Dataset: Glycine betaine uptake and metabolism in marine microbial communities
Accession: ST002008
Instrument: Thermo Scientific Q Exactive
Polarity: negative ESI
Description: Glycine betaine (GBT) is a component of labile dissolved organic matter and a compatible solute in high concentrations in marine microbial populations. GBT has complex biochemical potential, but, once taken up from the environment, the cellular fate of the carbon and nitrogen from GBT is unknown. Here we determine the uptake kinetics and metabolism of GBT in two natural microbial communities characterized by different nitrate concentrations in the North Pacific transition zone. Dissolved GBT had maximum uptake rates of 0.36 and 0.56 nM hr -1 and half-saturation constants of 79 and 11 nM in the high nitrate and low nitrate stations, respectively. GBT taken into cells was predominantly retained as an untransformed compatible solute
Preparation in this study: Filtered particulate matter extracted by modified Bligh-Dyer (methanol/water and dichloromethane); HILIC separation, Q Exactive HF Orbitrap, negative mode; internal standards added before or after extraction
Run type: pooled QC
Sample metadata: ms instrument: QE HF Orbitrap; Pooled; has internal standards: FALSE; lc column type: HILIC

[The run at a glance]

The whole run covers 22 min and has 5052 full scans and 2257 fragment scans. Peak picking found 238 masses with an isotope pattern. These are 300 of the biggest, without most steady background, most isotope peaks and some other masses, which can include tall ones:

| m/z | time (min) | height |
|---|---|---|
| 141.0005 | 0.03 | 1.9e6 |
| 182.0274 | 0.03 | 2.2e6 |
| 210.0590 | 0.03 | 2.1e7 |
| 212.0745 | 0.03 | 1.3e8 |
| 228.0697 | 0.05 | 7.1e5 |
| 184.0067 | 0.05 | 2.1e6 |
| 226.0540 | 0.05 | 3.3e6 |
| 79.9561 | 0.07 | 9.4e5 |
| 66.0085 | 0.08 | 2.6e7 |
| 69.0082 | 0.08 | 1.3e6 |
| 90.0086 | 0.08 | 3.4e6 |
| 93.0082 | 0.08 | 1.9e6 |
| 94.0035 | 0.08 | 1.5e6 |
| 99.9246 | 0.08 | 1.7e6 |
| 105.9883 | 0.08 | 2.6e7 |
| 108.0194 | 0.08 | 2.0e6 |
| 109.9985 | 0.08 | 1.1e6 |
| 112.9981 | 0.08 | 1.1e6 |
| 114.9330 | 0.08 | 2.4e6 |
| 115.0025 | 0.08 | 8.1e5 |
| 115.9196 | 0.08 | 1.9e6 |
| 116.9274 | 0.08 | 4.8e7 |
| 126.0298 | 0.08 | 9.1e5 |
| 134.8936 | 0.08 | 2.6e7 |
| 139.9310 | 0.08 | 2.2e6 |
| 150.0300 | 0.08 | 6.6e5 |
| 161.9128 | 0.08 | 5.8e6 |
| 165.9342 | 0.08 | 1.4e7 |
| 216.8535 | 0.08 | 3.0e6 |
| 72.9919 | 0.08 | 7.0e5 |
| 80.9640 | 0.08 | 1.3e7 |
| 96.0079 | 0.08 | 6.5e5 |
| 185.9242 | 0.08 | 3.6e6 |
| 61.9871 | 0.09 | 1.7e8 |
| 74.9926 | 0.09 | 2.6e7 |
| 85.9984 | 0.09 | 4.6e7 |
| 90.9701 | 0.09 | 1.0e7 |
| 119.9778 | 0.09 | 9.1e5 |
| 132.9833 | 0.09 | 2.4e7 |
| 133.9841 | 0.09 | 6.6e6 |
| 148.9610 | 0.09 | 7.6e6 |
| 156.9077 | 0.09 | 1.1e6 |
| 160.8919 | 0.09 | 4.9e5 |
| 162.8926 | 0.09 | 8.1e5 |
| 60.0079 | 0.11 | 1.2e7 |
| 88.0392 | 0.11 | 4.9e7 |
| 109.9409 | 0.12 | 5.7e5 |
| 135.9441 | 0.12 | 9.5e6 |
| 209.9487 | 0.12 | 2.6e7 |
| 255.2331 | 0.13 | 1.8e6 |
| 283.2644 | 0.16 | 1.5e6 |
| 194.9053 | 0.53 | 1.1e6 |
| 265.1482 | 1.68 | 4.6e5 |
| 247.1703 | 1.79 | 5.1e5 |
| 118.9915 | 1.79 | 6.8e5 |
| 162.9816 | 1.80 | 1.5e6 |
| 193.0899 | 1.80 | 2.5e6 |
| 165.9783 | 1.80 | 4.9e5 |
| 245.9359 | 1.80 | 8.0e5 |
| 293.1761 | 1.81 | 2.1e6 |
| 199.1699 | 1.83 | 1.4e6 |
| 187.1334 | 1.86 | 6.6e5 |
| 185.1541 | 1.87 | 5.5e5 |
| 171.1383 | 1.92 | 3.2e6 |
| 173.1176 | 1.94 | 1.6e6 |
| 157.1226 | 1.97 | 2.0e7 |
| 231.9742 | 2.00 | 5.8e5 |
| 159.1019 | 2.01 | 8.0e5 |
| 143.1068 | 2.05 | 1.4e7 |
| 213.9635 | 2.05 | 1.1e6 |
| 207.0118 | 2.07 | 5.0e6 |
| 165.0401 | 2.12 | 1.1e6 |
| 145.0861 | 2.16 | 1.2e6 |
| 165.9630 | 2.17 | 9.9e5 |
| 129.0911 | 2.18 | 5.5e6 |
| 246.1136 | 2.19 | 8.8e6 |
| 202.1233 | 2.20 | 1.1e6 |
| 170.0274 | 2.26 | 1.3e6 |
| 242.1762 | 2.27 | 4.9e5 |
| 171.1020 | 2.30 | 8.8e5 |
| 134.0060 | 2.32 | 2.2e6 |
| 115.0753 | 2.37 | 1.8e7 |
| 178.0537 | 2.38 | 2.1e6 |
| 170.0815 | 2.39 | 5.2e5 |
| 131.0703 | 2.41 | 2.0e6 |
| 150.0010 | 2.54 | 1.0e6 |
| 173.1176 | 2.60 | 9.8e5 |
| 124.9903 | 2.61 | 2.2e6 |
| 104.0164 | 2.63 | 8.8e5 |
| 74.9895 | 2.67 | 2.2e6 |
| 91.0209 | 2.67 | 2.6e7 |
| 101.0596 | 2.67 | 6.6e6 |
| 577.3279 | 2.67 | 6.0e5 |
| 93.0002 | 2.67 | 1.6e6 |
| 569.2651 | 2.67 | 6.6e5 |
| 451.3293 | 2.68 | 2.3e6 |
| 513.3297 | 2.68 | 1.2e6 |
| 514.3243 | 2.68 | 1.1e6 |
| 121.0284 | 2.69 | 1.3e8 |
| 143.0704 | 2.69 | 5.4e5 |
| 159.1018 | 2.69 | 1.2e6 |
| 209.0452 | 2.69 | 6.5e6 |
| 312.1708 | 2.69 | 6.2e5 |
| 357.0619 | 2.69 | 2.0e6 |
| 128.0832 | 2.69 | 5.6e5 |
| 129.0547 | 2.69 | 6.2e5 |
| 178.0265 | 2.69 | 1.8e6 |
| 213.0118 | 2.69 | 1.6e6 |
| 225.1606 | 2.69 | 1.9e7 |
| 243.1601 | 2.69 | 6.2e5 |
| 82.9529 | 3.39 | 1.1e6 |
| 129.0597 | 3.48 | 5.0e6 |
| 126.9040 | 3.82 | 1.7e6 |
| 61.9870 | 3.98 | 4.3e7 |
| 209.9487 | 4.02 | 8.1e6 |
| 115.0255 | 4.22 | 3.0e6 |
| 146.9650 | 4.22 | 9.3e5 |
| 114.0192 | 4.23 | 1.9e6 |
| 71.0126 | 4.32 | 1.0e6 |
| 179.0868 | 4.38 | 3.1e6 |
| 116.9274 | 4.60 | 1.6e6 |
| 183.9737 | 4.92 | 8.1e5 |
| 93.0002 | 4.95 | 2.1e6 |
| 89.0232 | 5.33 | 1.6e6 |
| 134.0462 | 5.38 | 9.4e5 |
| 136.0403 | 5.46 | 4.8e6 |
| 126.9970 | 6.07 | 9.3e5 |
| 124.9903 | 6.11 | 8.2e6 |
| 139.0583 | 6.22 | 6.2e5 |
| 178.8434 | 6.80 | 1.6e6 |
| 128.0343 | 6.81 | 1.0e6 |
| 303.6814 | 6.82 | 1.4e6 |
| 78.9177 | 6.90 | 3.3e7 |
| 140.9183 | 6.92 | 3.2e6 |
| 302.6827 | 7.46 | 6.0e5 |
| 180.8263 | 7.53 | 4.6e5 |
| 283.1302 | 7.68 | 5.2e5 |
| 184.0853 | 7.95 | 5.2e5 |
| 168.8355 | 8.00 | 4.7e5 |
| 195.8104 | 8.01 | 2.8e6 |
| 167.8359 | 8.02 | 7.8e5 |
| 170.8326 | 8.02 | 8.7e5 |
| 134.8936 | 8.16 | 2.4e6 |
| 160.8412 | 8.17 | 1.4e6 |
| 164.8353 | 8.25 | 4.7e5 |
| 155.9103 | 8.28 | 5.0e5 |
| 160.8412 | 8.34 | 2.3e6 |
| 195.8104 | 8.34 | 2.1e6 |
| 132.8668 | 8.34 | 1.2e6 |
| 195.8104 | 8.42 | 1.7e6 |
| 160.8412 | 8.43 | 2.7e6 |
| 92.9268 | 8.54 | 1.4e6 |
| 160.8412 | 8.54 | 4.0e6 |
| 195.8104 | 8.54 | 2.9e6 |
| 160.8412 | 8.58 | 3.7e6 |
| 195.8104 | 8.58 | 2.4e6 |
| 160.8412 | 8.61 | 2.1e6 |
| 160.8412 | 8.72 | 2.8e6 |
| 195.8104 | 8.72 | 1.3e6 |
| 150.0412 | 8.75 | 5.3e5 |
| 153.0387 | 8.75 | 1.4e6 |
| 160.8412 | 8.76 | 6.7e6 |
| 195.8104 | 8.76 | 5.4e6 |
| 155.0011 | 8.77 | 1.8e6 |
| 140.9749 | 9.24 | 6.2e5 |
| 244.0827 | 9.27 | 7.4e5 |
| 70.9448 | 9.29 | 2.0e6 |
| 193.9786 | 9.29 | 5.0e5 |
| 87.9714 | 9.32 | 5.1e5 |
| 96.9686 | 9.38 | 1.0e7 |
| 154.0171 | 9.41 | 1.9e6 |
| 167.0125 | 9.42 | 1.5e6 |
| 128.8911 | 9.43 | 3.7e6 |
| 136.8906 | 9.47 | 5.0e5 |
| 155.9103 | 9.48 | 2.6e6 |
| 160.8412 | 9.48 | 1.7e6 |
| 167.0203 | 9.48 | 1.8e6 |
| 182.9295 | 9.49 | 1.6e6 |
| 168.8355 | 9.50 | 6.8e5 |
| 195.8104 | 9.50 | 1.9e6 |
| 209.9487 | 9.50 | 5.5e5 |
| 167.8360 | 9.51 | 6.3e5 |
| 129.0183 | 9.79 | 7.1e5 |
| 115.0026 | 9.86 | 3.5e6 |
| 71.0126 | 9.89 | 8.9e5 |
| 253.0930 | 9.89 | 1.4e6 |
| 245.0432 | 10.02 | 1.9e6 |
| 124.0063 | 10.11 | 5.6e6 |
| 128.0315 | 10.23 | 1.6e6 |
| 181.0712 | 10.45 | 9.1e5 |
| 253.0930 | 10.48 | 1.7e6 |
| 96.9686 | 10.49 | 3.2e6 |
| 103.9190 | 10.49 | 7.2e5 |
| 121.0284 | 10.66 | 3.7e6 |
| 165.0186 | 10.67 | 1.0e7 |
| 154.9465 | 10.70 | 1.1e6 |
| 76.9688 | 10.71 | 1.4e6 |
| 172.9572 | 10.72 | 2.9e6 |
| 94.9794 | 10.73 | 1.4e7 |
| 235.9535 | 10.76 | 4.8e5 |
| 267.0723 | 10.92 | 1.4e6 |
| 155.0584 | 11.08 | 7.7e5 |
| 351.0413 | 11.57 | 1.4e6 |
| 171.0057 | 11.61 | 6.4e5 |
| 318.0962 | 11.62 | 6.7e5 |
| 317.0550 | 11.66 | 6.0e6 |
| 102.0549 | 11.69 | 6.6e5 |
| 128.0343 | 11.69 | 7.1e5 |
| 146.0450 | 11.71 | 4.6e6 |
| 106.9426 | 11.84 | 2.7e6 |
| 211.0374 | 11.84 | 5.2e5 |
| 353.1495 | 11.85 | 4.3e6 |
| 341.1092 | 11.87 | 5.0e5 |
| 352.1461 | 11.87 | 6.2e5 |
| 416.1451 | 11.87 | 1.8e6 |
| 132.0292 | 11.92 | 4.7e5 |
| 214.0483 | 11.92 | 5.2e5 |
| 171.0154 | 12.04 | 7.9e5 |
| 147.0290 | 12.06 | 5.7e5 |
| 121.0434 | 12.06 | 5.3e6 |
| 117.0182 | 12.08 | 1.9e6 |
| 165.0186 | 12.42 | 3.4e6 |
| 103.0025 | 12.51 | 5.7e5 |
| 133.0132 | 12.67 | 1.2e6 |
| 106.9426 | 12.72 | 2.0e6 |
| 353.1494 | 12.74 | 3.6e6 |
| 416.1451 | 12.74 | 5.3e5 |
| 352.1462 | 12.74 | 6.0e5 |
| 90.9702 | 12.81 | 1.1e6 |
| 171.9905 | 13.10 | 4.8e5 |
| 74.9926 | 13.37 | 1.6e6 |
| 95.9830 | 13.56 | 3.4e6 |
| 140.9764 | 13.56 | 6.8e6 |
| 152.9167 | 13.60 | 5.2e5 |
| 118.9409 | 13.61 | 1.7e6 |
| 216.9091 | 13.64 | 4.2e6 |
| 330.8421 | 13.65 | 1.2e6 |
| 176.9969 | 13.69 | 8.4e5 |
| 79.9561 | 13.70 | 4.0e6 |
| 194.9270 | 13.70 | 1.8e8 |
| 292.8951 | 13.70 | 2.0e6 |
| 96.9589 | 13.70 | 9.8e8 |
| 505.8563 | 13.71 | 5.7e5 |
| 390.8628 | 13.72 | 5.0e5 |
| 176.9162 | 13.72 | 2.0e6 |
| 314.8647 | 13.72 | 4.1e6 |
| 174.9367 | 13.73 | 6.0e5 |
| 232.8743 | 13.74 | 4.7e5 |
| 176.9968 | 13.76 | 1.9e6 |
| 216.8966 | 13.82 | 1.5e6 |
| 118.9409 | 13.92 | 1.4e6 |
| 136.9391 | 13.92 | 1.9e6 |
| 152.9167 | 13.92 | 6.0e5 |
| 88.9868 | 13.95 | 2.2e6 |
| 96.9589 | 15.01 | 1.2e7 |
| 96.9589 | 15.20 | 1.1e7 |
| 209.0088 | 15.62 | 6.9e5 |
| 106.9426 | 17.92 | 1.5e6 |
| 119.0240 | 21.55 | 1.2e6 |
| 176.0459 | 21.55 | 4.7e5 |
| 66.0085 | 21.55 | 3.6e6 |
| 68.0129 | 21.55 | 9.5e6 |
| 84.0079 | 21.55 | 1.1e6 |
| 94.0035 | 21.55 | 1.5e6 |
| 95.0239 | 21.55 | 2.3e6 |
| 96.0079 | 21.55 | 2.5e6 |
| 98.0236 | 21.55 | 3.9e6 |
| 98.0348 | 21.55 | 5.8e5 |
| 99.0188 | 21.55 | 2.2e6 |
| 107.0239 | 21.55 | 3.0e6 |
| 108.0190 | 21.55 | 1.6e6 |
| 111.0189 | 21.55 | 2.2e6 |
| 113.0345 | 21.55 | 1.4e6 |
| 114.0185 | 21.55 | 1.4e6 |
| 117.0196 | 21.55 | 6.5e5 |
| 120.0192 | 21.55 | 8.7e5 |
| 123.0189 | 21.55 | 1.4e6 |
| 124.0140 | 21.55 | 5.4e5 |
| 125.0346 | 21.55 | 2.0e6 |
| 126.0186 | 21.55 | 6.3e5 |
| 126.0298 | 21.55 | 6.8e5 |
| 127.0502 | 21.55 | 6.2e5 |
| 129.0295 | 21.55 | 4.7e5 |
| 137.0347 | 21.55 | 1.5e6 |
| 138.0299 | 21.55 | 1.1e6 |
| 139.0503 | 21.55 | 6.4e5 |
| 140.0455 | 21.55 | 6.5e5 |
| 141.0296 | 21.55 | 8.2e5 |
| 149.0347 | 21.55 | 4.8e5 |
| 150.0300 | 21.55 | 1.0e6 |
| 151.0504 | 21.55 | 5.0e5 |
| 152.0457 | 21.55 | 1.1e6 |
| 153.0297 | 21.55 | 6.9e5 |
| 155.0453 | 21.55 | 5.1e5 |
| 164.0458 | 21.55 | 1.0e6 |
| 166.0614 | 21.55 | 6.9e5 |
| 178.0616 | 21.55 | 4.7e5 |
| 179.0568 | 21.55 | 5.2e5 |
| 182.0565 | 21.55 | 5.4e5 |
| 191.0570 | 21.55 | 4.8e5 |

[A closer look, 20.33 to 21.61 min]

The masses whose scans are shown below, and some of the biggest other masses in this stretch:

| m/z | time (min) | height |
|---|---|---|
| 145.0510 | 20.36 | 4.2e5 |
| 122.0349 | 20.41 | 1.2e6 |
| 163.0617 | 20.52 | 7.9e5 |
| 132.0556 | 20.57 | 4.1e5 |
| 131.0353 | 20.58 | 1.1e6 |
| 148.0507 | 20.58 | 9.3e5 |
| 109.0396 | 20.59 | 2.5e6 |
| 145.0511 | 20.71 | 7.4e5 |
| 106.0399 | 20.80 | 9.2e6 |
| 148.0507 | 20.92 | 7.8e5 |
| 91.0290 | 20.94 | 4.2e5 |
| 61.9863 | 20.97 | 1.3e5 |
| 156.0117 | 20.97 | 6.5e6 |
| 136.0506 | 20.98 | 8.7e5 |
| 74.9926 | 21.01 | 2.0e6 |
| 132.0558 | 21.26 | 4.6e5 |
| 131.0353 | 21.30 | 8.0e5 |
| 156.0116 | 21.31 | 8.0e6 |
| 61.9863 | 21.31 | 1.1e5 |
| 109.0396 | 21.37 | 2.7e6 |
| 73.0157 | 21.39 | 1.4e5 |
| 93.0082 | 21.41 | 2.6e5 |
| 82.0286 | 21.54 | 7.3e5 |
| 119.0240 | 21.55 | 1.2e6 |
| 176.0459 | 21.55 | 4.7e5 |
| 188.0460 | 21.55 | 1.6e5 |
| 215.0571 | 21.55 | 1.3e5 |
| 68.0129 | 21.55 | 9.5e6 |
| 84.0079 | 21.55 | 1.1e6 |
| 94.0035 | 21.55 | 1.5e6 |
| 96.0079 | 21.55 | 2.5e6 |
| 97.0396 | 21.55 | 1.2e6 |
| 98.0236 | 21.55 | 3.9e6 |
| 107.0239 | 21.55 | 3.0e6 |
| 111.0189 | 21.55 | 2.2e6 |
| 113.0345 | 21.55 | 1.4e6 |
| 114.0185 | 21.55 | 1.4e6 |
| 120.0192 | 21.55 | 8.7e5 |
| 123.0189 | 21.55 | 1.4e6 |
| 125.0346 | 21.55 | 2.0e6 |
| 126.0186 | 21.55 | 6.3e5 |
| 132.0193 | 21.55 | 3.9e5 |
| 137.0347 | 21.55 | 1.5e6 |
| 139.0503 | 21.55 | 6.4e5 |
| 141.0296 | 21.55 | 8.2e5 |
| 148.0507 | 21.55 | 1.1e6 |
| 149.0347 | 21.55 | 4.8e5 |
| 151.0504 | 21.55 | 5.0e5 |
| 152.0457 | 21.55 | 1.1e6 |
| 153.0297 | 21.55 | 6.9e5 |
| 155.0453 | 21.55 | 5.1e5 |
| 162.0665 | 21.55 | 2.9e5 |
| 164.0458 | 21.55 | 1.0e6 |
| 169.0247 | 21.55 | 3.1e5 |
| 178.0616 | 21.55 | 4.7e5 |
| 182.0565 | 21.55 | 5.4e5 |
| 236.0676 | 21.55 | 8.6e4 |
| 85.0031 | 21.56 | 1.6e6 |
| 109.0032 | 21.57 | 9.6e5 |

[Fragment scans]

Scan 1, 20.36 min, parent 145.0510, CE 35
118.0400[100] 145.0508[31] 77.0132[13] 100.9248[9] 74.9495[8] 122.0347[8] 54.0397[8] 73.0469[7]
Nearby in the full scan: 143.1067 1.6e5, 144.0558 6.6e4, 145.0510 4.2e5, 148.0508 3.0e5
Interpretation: Neutral losses: HCN to 118.0400. Ranked ion formulas (unconfirmed): C7H5N4-, score 0.75. The first would be C7H6N4 as [M-H]-. Under C7H5N4-: fragment formulas: 118.0400 C6H4N3-, 77.0132 C4HN2-. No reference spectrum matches.

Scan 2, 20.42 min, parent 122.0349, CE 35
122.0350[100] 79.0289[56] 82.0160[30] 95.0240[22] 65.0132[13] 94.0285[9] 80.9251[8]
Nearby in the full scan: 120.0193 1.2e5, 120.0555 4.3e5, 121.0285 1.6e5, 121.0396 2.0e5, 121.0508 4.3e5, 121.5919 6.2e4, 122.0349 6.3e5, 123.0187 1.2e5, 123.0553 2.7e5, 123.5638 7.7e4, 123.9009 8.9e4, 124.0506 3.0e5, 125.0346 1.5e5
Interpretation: Neutral losses: HCN to 95.0240, HNCO to 79.0289. No confident formula. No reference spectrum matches.

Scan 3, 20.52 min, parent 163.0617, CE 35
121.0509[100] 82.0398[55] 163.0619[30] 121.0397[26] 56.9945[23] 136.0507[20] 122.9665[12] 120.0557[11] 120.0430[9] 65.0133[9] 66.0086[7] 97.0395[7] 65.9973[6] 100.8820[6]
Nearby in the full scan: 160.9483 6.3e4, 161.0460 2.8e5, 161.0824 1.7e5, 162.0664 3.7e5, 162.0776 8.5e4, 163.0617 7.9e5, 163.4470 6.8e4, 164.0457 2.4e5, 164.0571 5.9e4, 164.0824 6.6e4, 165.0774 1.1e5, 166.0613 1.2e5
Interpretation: Tentative composition C7H7N4O-. This spectrum alone may not be enough to confirm it. Estimated probability 0.84.
Peaks: 163.0619: C7H7N4O- (precursor) | 136.0507: C6H6N3O- loss of HCN | 121.0509: C5H5N4- loss of C2H2O | 121.0397: C6H5N2O- loss of CH2N2 | 120.0557: C6H6N3- loss of HNCO | 97.0395: C4H5N2O- loss of C3H2N2 | 82.0398: C3H4N3- loss of C4H3NO | 65.9973: C3NO- loss of C4H7N3 | 65.0133: C3HN2- loss of C4H6N2O
Chance of each structure for C7H8N4O [M-H]-: 2,5-dimethyl-1H-[1,2,4]triazolo[1,5-a]pyrimidin-7-one, Cc1cc(=O)n2[nH]c(C)nc2n1: 0.07 | N-(4-cyano-1-methylpyrazol-5-yl)acetamide, CC(=O)Nc1c(C#N)cnn1C: 0.03 | something else: 0.90

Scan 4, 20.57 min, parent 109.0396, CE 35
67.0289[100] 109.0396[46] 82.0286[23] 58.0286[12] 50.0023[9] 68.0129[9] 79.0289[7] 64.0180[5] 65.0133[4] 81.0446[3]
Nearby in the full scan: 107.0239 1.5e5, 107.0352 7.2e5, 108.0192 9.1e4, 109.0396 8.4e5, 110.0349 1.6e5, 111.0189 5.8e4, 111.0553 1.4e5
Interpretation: Neutral losses: HCN to 82.0286, C2H2O to 67.0289. No confident formula. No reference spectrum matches.

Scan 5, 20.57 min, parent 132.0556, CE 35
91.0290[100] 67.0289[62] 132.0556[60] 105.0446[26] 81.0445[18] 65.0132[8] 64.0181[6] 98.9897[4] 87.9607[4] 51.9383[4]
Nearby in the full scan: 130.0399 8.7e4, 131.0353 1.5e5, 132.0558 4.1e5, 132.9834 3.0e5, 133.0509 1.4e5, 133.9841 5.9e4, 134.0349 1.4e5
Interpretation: Neutral losses: HCN to 105.0446. Ranked ion formulas (unconfirmed): C7H6N3-, score 0.85. The first would be C7H7N3 as [M-H]-. Under C7H6N3-: fragment formulas: 105.0446 C6H5N2-, 91.0290 C5H3N2-, 67.0289 C3H3N2-, 65.0132 C3HN2-, 64.0181 C4H2N-. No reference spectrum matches.

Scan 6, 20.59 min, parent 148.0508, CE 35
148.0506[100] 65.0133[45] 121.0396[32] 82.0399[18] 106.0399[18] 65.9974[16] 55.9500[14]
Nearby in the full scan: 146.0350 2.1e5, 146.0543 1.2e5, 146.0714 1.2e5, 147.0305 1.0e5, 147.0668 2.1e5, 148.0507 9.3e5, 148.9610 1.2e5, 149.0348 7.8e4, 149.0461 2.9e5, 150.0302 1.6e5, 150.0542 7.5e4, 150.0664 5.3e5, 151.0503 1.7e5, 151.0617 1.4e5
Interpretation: Likely formula C7H7N3O ([M-H]-, ion C7H6N3O-). Estimated probability 0.95.
Peaks: 148.0506: C7H6N3O- (precursor) | 121.0396: C6H5N2O- loss of HCN | 106.0399: C5H4N3- loss of C2H2O | 82.0399: C3H4N3- loss of C4H2O | 65.9974: C3NO- loss of C4H6N2 | 65.0133: C3HN2- loss of C4H5NO

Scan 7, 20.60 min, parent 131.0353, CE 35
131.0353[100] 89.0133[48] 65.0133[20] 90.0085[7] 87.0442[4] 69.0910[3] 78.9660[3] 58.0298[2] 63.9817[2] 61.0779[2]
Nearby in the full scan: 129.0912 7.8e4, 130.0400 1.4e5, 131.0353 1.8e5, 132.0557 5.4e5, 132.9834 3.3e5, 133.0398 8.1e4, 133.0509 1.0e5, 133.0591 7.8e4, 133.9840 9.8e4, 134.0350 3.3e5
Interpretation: Composition C6H3N4-; not identified further. Estimated probability 1.00.
Peaks: 131.0353: C6H3N4- (precursor) | 90.0085: C4N3- loss of C2H3N | 65.0133: C3HN2- loss of C3H2N2

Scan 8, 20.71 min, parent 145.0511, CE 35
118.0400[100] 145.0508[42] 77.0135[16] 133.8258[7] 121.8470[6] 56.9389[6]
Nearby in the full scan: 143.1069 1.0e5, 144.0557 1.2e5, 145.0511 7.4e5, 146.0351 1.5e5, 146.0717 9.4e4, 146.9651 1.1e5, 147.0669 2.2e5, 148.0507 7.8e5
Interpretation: Likely formula C7H6N4 ([M-H]-, ion C7H5N4-). Estimated probability 0.96.
Peaks: 145.0508: C7H5N4- (precursor) | 118.0400: C6H4N3- loss of HCN | 77.0135: C4HN2- loss of C3H4N2

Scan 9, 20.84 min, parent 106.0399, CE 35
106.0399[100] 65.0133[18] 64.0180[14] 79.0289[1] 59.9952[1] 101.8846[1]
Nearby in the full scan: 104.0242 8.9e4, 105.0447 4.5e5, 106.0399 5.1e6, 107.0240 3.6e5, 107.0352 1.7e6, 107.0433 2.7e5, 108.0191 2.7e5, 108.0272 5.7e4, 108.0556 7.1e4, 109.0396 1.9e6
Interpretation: No confident formula. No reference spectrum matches.

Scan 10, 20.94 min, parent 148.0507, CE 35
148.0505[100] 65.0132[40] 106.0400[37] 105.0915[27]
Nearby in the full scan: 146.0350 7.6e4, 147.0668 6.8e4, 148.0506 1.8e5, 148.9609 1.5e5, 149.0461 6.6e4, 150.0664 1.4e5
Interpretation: Likely formula C7H7N3O ([M-H]-, ion C7H6N3O-). Estimated probability 0.91.
Peaks: 148.0505: C7H6N3O- (precursor) | 106.0400: C5H4N3- loss of C2H2O | 65.0132: C3HN2- loss of C4H5NO

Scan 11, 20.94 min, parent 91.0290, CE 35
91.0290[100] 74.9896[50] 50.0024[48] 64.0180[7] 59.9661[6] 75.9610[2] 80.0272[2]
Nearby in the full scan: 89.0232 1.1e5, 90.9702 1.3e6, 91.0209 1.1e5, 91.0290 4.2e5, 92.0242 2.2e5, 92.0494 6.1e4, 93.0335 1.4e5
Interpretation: No confident formula. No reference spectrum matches. The spectrum may be mixed.

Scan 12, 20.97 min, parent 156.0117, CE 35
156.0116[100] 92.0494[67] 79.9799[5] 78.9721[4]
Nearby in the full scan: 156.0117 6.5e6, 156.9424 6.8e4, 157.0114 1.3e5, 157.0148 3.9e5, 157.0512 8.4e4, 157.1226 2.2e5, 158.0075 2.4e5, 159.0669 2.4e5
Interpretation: Formula only (level 4): C6H7NO2S, [M-H]-.
Peaks: 156.0116: C6H6NO2S- (precursor) | 92.0494: C6H6N- loss of O2S

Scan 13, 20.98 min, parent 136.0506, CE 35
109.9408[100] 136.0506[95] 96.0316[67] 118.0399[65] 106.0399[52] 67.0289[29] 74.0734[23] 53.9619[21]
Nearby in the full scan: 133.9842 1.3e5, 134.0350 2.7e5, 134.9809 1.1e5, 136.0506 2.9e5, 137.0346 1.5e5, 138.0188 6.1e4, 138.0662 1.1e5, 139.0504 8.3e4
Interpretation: Neutral losses: H2O to 118.0399, CH2O to 106.0399. No confident formula. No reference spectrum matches.

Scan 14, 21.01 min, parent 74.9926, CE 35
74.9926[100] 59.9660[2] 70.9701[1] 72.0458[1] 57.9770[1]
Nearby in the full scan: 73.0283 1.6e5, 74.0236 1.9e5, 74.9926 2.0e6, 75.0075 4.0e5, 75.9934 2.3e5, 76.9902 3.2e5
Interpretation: Reads as inorganic or metal-containing ion. Estimated probability 0.65.

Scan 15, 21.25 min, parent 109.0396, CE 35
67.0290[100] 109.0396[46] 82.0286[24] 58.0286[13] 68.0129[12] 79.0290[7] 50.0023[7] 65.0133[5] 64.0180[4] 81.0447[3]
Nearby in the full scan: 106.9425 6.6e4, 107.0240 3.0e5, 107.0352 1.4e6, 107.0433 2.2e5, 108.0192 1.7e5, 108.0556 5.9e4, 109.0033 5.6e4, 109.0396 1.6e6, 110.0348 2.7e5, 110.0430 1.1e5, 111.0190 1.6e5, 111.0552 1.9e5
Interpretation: Neutral losses: HCN to 82.0286, C2H2O to 67.0290. No confident formula. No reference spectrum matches.

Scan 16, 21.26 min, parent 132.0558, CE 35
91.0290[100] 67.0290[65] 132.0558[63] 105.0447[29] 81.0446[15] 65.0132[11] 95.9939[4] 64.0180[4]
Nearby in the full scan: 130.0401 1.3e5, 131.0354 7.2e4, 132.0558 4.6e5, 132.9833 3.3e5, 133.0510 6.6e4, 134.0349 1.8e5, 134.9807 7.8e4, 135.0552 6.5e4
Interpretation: Tentative composition C7H6N3-. This spectrum alone may not be enough to confirm it. Estimated probability 0.64.
Peaks: 132.0558: C7H6N3- (precursor) | 105.0447: C6H5N2- loss of HCN | 91.0290: C5H3N2- loss of C2H3N | 67.0290: C3H3N2- loss of C4H3N | 65.0132: C3HN2- loss of C4H5N

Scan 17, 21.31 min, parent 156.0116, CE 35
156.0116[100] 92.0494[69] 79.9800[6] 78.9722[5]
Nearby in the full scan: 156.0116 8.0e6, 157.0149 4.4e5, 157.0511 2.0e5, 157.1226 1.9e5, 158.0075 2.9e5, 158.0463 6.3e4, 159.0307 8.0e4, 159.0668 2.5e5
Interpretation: Level 4: C6H7NO2S | [M-H]-.
Peaks: 156.0116: C6H6NO2S- (precursor) | 92.0494: C6H6N- loss of O2S

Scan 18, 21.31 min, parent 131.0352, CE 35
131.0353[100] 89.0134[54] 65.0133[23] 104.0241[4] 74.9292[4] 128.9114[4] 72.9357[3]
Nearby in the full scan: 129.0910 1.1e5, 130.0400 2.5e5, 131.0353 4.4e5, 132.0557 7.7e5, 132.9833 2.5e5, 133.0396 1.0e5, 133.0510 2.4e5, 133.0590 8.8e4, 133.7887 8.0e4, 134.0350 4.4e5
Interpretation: Composition C6H3N4-; not identified further. Estimated probability 1.00.
Peaks: 131.0353: C6H3N4- (precursor) | 65.0133: C3HN2- loss of C3H2N2

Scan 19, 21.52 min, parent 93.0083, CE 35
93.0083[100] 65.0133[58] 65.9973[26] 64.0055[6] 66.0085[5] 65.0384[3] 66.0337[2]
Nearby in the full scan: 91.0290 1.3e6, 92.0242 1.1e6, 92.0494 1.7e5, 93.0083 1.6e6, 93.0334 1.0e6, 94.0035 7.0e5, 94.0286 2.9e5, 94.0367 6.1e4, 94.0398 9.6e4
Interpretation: Neutral losses: HCN to 65.9973, CO to 65.0133. No confident formula. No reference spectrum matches.

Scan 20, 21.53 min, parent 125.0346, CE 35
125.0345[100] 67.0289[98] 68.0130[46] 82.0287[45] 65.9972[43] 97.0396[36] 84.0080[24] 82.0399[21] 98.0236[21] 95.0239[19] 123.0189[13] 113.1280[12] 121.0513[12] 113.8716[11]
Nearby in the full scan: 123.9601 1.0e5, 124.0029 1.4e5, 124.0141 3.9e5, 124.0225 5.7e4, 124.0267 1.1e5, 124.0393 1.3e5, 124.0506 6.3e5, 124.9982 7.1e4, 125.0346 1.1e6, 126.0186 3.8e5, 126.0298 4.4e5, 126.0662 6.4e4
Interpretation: Neutral losses: HCN to 98.0236, CO to 97.0396, CH2O to 95.0239, HNCO to 82.0287. No confident formula. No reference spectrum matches.

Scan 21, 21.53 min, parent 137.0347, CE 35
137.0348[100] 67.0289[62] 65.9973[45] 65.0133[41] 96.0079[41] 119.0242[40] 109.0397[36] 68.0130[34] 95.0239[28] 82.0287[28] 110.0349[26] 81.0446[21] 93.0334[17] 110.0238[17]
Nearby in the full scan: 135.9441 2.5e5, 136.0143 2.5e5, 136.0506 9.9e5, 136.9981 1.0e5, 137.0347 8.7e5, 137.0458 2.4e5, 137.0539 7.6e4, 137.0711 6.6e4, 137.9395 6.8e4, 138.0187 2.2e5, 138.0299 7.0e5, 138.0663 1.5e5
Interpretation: Level 4: C6H5N2O2-.
Peaks: 137.0348: C6H5N2O2- (precursor) | 110.0238: C5H4NO2- loss of HCN | 109.0397: C5H5N2O- loss of CO | 96.0079: C4H2NO2- loss of C2H3N | 95.0239: C4H3N2O- loss of C2H2O | 82.0287: C4H4NO- loss of C2HNO | 81.0446: C4H5N2- loss of C2O2 | 68.0130: C3H2NO- loss of C3H3NO | 67.0289: C3H3N2- loss of C3H2O2 | 65.9973: C3NO- loss of C3H5NO | 65.0133: C3HN2- loss of C3H4O2

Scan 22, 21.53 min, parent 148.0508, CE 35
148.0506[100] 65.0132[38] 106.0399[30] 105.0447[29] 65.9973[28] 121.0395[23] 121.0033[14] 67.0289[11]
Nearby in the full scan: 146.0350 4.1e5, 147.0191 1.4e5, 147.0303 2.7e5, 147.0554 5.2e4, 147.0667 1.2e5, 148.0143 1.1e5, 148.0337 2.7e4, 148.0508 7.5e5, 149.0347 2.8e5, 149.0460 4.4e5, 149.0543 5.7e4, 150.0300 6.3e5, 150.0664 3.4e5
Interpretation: Likely formula C7H7N3O ([M-H]-, ion C7H6N3O-). Estimated probability 0.98.
Peaks: 148.0506: C7H6N3O- (precursor) | 121.0395: C6H5N2O- loss of HCN | 106.0399: C5H4N3- loss of C2H2O | 105.0447: C6H5N2- loss of HNCO | 67.0289: C3H3N2- loss of C4H3NO | 65.9973: C3NO- loss of C4H6N2 | 65.0132: C3HN2- loss of C4H5NO

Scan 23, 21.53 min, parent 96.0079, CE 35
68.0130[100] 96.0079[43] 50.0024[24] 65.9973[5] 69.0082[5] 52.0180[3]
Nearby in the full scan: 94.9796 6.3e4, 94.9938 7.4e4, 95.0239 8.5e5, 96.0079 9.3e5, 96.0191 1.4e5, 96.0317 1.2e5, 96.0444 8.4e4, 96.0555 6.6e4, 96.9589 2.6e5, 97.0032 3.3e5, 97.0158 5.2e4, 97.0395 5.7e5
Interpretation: Neutral losses: CO to 68.0130, CH2O2 to 50.0024. No confident formula. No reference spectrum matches.

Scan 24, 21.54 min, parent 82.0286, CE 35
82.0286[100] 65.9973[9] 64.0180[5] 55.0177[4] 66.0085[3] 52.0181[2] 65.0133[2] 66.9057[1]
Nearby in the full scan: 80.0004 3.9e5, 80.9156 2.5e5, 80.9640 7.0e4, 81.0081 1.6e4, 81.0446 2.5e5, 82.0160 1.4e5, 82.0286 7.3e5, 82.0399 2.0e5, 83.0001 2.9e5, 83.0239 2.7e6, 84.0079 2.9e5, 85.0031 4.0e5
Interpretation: Neutral losses: H2O to 64.0180, HCN to 55.0177, CH2O to 52.0181. No confident formula. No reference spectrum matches.

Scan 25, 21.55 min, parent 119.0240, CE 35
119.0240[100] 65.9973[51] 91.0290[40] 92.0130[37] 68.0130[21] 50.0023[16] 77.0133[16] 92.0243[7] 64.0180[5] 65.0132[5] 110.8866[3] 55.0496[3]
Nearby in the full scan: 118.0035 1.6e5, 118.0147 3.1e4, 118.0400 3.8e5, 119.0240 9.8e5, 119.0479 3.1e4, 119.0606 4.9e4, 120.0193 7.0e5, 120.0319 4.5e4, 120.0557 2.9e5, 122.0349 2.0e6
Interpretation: Neutral losses: HCN to 92.0130, CO to 91.0290, C2H2O to 77.0133. No confident formula. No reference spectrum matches.

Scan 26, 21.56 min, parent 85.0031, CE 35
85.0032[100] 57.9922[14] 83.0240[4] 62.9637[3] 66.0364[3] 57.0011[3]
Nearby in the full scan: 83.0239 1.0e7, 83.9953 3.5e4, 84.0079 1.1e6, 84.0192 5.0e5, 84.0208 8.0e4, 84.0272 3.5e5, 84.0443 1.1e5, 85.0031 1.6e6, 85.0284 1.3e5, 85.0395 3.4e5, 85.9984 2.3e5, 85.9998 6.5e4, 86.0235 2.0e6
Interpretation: Neutral losses: HCN to 57.9922. No confident formula. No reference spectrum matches.

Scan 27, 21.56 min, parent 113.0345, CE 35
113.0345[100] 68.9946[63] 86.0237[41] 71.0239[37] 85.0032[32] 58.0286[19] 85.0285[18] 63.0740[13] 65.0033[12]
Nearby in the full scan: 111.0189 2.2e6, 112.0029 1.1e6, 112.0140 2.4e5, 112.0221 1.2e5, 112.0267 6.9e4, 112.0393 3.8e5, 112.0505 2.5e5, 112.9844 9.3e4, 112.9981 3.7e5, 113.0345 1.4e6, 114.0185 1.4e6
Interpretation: Neutral losses: HCN to 86.0237, C2H4 to 85.0032, C2H2O to 71.0239. No confident formula. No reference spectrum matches.

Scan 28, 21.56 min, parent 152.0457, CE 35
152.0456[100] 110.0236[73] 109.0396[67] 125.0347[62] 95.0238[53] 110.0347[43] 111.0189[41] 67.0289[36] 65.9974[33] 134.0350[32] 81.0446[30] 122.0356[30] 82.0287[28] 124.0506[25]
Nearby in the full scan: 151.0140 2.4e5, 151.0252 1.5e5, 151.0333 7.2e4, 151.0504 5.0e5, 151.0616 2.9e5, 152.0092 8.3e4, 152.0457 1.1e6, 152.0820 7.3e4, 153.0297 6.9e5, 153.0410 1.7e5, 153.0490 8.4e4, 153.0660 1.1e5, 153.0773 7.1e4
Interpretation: Neutral losses: H2O to 134.0350, HCN to 125.0347, C2H2O to 110.0347, HNCO to 109.0396. No confident formula. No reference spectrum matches.

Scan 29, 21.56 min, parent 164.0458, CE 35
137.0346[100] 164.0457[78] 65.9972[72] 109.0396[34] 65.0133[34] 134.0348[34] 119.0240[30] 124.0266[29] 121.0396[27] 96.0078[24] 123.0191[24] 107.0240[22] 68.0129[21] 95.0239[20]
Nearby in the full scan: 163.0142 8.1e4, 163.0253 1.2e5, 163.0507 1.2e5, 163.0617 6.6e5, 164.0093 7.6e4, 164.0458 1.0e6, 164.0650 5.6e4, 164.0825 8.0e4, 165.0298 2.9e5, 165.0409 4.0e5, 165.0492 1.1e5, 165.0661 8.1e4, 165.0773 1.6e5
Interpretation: Neutral losses: HCN to 137.0346, CH2O to 134.0348, HNCO to 121.0396, CH3NO to 119.0240. No confident formula. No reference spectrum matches.

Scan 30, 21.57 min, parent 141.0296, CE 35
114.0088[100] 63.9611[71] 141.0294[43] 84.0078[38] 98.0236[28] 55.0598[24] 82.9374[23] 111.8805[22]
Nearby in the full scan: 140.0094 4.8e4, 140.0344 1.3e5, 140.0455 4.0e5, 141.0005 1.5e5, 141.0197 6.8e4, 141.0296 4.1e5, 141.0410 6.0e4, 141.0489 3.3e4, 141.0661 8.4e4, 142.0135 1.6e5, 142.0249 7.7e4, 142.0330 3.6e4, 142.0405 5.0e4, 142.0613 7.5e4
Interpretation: Neutral losses: HNCO to 98.0236. No confident formula. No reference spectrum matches.

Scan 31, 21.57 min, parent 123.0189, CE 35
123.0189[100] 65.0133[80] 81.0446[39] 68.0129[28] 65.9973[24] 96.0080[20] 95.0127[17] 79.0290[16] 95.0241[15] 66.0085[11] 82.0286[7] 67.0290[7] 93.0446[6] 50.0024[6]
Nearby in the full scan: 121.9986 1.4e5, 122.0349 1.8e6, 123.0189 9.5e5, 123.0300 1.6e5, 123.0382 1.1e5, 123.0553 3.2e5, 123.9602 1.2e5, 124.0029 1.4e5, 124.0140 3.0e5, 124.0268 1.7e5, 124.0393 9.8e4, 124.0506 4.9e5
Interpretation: Likely formula C5H4N2O2 ([M-H]-, ion C5H3N2O2-). Estimated probability 0.84.
Peaks: 123.0189: C5H3N2O2- (precursor) | 96.0080: C4H2NO2- loss of HCN | 95.0241: C4H3N2O- loss of CO | 79.0290: C4H3N2- loss of CO2 | 68.0129: C3H2NO- loss of C2HNO | 67.0290: C3H3N2- loss of C2O2 | 65.9973: C3NO- loss of C2H3NO | 65.0133: C3HN2- loss of C2H2O2 | 50.0024: C3N- loss of C2H3NO2

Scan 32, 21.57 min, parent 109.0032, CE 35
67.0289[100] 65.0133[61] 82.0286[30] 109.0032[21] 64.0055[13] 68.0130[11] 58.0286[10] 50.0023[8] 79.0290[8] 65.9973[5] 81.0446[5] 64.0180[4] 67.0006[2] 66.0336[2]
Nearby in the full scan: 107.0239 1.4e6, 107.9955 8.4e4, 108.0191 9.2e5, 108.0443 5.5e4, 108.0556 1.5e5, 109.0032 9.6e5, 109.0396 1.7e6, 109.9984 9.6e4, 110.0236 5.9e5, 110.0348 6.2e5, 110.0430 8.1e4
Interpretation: Neutral losses: CO2 to 65.0133. No confident formula. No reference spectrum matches. The spectrum may be mixed.

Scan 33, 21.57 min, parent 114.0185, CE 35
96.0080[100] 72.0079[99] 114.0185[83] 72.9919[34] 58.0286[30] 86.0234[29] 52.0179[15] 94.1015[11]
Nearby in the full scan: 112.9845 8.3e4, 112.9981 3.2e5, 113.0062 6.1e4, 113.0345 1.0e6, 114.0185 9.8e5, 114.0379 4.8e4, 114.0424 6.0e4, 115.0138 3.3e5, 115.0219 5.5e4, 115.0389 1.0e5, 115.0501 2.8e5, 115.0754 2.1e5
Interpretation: Neutral losses: H2O to 96.0080, CO to 86.0234, C2H2O to 72.0079. No confident formula. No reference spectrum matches.

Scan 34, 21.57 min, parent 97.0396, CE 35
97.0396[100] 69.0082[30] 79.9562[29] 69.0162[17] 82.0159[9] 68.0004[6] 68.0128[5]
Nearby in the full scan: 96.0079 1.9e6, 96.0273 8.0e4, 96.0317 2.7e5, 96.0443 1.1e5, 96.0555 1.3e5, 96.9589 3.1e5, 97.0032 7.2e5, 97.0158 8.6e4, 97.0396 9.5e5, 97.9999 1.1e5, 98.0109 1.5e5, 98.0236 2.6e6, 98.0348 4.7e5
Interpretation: Neutral losses: C2H4 to 69.0082. No confident formula. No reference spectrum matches. The spectrum may be mixed.

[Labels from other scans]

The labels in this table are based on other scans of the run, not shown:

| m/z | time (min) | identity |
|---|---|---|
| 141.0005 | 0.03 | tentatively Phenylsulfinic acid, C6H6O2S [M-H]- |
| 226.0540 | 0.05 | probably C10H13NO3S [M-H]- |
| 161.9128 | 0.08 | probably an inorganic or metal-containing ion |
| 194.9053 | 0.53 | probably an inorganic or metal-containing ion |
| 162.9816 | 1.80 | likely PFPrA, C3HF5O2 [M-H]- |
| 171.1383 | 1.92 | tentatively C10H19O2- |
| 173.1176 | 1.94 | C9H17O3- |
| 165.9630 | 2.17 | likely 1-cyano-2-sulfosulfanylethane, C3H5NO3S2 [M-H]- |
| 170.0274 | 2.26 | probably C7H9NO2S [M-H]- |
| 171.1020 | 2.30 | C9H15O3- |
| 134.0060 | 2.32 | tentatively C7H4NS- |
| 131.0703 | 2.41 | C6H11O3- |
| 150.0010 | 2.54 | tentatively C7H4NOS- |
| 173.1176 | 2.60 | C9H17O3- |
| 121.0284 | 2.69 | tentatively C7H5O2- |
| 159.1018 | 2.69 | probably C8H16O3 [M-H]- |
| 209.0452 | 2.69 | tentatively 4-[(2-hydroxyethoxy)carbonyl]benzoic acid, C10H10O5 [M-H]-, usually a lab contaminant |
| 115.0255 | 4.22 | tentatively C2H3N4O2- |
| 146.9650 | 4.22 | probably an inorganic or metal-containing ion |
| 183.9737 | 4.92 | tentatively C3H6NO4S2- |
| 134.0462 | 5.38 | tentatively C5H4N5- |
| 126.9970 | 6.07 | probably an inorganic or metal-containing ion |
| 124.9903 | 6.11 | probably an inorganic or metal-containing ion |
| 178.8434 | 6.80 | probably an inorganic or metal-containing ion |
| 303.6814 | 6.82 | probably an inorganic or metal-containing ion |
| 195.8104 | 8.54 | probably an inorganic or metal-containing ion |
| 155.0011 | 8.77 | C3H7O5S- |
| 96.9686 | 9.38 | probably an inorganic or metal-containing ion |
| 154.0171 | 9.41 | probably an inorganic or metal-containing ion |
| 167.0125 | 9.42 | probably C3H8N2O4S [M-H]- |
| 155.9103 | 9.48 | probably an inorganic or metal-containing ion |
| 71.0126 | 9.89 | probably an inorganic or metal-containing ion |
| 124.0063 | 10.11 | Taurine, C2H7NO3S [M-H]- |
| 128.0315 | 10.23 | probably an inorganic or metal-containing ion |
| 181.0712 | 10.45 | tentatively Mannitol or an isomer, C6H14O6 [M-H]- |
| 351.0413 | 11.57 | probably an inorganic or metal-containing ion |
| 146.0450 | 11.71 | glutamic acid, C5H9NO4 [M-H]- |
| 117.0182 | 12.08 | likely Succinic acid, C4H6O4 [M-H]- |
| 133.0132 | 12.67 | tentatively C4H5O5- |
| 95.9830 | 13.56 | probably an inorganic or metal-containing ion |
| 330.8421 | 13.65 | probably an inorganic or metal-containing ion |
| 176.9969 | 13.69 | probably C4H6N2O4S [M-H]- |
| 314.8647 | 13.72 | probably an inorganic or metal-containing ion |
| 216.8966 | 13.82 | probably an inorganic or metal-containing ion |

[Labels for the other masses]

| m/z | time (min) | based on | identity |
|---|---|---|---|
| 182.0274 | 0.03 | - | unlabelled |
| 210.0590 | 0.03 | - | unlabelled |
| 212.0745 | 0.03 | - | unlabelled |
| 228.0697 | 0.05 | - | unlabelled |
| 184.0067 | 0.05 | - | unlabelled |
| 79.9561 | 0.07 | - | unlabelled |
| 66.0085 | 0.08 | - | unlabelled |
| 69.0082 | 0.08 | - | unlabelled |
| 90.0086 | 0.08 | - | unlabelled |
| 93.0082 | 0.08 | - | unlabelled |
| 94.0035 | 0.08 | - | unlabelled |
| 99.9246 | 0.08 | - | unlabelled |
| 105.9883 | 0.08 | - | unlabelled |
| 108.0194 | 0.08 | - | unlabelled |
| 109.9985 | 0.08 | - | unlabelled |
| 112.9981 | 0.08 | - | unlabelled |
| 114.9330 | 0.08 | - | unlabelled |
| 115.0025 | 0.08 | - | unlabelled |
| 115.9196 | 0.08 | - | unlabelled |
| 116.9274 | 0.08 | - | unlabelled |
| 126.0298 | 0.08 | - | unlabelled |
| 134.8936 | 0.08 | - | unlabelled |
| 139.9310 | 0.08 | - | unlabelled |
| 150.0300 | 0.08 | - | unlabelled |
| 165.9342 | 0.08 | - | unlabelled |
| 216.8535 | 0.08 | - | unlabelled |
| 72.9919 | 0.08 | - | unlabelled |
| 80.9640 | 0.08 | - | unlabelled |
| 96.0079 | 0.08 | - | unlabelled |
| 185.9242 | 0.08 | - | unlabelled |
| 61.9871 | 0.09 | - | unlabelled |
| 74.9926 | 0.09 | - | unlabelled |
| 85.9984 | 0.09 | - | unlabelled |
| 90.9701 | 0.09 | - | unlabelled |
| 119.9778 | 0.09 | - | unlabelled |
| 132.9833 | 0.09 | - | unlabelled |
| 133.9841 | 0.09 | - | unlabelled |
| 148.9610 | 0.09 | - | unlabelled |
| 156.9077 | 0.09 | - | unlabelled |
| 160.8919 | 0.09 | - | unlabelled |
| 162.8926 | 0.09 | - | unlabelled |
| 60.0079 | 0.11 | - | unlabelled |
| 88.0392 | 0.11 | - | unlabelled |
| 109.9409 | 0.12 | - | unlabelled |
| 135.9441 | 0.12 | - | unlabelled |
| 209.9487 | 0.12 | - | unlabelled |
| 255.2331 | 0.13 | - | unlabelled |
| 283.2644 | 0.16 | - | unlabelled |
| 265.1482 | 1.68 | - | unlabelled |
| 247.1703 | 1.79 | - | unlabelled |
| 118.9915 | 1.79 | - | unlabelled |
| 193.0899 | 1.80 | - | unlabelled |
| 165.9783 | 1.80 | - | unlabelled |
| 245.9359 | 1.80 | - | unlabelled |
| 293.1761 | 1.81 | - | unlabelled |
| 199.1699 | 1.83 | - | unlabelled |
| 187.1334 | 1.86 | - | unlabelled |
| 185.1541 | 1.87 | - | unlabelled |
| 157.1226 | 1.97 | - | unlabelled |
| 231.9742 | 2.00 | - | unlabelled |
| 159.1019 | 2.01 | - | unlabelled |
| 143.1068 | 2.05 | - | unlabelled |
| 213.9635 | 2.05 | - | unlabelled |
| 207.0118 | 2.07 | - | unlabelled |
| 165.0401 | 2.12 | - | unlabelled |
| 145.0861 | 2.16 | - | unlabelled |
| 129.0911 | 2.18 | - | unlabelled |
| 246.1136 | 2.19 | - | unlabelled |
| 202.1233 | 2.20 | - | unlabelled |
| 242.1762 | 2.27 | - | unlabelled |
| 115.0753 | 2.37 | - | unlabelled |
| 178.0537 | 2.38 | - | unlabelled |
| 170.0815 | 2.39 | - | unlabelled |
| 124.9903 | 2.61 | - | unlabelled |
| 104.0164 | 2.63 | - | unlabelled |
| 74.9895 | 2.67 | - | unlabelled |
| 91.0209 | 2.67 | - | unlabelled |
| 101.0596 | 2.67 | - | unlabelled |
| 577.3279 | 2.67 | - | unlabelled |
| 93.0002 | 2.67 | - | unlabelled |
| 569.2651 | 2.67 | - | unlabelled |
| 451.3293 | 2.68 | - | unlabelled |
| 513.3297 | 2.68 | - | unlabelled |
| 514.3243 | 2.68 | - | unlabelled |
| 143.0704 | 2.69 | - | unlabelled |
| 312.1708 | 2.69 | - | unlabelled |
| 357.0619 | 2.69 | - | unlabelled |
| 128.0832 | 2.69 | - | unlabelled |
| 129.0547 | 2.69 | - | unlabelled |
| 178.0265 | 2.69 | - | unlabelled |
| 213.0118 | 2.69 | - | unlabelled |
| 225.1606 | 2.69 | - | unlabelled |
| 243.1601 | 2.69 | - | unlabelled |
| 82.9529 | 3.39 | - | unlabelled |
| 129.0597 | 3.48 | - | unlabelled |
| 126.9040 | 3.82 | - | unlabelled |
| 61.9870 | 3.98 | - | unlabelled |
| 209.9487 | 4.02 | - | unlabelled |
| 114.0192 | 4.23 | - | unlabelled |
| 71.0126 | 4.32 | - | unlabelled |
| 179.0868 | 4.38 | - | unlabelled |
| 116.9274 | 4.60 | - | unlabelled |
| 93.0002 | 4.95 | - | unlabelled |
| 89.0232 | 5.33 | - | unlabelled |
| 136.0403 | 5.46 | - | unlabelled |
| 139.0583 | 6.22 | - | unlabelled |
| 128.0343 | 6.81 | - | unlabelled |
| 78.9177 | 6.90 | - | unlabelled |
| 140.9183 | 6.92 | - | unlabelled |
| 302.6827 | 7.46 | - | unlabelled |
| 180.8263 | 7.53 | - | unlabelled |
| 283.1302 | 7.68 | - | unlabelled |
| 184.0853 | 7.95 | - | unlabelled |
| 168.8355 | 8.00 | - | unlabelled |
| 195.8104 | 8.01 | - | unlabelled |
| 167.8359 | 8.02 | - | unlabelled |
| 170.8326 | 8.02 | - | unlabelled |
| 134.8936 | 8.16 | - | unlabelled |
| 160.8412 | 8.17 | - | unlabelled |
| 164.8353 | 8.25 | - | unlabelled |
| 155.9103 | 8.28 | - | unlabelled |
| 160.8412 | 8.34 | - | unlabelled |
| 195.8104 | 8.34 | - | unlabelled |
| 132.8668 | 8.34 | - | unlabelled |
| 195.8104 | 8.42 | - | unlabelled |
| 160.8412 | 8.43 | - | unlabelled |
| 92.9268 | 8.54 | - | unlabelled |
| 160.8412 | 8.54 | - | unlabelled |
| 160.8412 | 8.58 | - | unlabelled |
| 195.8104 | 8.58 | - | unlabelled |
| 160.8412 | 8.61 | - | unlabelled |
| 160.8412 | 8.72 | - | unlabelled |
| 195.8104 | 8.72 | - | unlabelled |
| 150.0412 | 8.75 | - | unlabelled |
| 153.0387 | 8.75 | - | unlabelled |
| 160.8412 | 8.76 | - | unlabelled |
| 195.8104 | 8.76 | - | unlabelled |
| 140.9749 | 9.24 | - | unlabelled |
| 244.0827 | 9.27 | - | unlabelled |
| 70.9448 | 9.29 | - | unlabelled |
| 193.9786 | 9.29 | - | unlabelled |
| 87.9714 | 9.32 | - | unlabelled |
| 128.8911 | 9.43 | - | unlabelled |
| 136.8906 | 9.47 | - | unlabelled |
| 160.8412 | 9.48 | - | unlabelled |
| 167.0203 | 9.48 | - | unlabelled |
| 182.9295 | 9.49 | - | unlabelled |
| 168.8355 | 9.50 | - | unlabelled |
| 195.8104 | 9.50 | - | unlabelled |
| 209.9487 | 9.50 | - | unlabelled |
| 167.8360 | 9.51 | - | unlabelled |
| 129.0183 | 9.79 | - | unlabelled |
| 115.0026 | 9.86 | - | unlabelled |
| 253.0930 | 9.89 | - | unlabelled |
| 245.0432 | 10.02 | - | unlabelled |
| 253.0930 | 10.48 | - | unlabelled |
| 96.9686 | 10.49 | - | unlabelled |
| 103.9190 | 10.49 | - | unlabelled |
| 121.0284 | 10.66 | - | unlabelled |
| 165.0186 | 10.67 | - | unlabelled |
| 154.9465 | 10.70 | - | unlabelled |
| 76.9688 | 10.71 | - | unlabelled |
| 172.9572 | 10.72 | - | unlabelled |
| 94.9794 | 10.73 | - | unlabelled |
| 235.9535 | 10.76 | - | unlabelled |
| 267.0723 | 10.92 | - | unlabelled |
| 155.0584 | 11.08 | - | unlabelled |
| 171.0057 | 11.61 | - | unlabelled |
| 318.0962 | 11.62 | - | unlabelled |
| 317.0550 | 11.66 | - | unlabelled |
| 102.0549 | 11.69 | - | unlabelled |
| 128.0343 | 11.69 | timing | probably [M-H-H2O]- of the molecule that gives 146.0450 (glutamic acid) |
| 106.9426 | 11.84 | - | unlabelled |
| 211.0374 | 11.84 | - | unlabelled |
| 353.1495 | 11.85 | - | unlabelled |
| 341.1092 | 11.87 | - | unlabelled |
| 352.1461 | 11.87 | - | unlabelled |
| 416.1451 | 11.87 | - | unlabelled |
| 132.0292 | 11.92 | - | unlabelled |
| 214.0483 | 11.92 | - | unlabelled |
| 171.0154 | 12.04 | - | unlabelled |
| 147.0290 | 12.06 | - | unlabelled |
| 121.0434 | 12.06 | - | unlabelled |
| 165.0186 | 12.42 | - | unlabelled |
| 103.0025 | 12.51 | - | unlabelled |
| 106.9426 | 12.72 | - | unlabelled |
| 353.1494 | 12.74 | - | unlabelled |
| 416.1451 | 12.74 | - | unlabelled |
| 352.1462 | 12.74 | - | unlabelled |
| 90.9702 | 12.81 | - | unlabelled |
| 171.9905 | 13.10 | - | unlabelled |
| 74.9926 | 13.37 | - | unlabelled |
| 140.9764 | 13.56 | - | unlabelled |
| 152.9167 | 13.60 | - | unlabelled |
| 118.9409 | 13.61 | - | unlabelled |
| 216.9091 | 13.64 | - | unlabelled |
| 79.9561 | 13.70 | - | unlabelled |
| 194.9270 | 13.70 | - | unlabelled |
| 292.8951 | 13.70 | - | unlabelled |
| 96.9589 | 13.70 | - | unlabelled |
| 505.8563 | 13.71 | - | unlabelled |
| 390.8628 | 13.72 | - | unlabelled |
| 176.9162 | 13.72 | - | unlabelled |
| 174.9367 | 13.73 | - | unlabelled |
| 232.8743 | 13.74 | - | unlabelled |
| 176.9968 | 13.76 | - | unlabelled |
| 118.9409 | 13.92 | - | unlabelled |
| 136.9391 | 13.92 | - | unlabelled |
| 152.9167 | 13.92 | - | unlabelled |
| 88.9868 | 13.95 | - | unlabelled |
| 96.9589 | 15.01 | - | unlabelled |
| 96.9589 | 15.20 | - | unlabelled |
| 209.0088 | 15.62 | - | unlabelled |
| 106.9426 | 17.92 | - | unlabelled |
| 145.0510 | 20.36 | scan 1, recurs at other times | unlabelled (perhaps background, or a peak's tail) |
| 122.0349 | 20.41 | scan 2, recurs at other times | unlabelled (perhaps background, or a peak's tail) |
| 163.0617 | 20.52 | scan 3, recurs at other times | tentatively C7H7N4O- (perhaps background, or a peak's tail) |
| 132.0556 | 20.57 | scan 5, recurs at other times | unlabelled (perhaps background, or a peak's tail) |
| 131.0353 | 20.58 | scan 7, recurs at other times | C6H3N4- (perhaps background, or a peak's tail) |
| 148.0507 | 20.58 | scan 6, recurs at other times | probably C7H7N3O [M-H]- (perhaps background, or a peak's tail) |
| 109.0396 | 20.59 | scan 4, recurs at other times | unlabelled (perhaps background, or a peak's tail) |
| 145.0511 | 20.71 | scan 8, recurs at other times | probably C7H6N4 [M-H]- (perhaps background, or a peak's tail) |
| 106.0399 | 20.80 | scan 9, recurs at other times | unlabelled (perhaps background, or a peak's tail) |
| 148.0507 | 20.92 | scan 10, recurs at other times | probably C7H7N3O [M-H]- (perhaps background, or a peak's tail) |
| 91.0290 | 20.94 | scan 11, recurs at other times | unlabelled (perhaps background, or a peak's tail) |
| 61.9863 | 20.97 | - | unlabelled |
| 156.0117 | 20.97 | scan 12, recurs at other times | probably C6H7NO2S [M-H]- (perhaps background, or a peak's tail) |
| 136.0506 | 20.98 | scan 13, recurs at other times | unlabelled (perhaps background, or a peak's tail) |
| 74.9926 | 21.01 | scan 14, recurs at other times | probably an inorganic or metal-containing ion (perhaps background, or a peak's tail) |
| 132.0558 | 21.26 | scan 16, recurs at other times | tentatively C7H6N3- (perhaps background, or a peak's tail) |
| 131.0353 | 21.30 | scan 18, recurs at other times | C6H3N4- (perhaps background, or a peak's tail) |
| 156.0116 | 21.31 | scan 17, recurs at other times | probably C6H7NO2S [M-H]- (perhaps background, or a peak's tail) |
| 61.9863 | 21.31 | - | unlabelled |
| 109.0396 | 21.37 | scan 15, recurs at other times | unlabelled (perhaps background, or a peak's tail) |
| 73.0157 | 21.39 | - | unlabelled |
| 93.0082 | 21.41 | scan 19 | unlabelled |
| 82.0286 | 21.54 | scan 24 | unlabelled |
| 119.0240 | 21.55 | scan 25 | unlabelled |
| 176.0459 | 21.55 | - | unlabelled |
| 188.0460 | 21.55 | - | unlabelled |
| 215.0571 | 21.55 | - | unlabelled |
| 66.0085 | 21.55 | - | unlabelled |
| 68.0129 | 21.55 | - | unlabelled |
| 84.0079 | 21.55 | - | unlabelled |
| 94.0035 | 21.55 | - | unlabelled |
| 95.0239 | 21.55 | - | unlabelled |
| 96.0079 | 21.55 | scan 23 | unlabelled |
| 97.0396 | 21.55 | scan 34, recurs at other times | unlabelled (perhaps background, or a peak's tail) |
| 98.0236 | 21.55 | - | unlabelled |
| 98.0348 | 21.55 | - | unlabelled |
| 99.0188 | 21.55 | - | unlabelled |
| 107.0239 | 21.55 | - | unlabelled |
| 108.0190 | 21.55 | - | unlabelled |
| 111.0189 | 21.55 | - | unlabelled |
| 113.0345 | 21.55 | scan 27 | unlabelled |
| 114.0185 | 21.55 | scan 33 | unlabelled |
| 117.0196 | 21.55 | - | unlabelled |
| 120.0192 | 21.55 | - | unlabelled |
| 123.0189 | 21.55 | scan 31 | probably C5H4N2O2 [M-H]- |
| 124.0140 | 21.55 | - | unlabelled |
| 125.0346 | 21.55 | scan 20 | unlabelled |
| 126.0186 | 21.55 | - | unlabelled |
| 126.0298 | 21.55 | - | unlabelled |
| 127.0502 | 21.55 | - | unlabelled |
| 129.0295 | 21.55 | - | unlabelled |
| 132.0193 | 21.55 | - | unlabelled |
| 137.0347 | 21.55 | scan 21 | C6H5N2O2- |
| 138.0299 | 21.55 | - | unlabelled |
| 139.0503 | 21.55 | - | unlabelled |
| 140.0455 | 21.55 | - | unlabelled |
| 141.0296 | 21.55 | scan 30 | unlabelled |
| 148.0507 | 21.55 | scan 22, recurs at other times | probably C7H7N3O [M-H]- (perhaps background, or a peak's tail) |
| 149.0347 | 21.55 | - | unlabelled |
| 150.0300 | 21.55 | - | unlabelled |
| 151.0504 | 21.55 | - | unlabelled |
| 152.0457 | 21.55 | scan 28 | unlabelled |
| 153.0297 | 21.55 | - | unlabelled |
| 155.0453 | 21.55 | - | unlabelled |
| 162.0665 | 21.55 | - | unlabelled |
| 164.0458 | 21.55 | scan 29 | unlabelled |
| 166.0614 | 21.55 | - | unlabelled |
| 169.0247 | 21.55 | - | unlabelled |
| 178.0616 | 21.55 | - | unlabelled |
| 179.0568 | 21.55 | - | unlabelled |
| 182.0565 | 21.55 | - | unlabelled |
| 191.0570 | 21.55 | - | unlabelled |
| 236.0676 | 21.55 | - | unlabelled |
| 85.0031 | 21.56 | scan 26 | unlabelled |
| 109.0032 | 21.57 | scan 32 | unlabelled |

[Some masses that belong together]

- At 11.71 min, 2 masses probably come from one molecule, glutamic acid (C5H9NO4): 146.0450 [M-H]- and 128.0343 [M-H-H2O]-.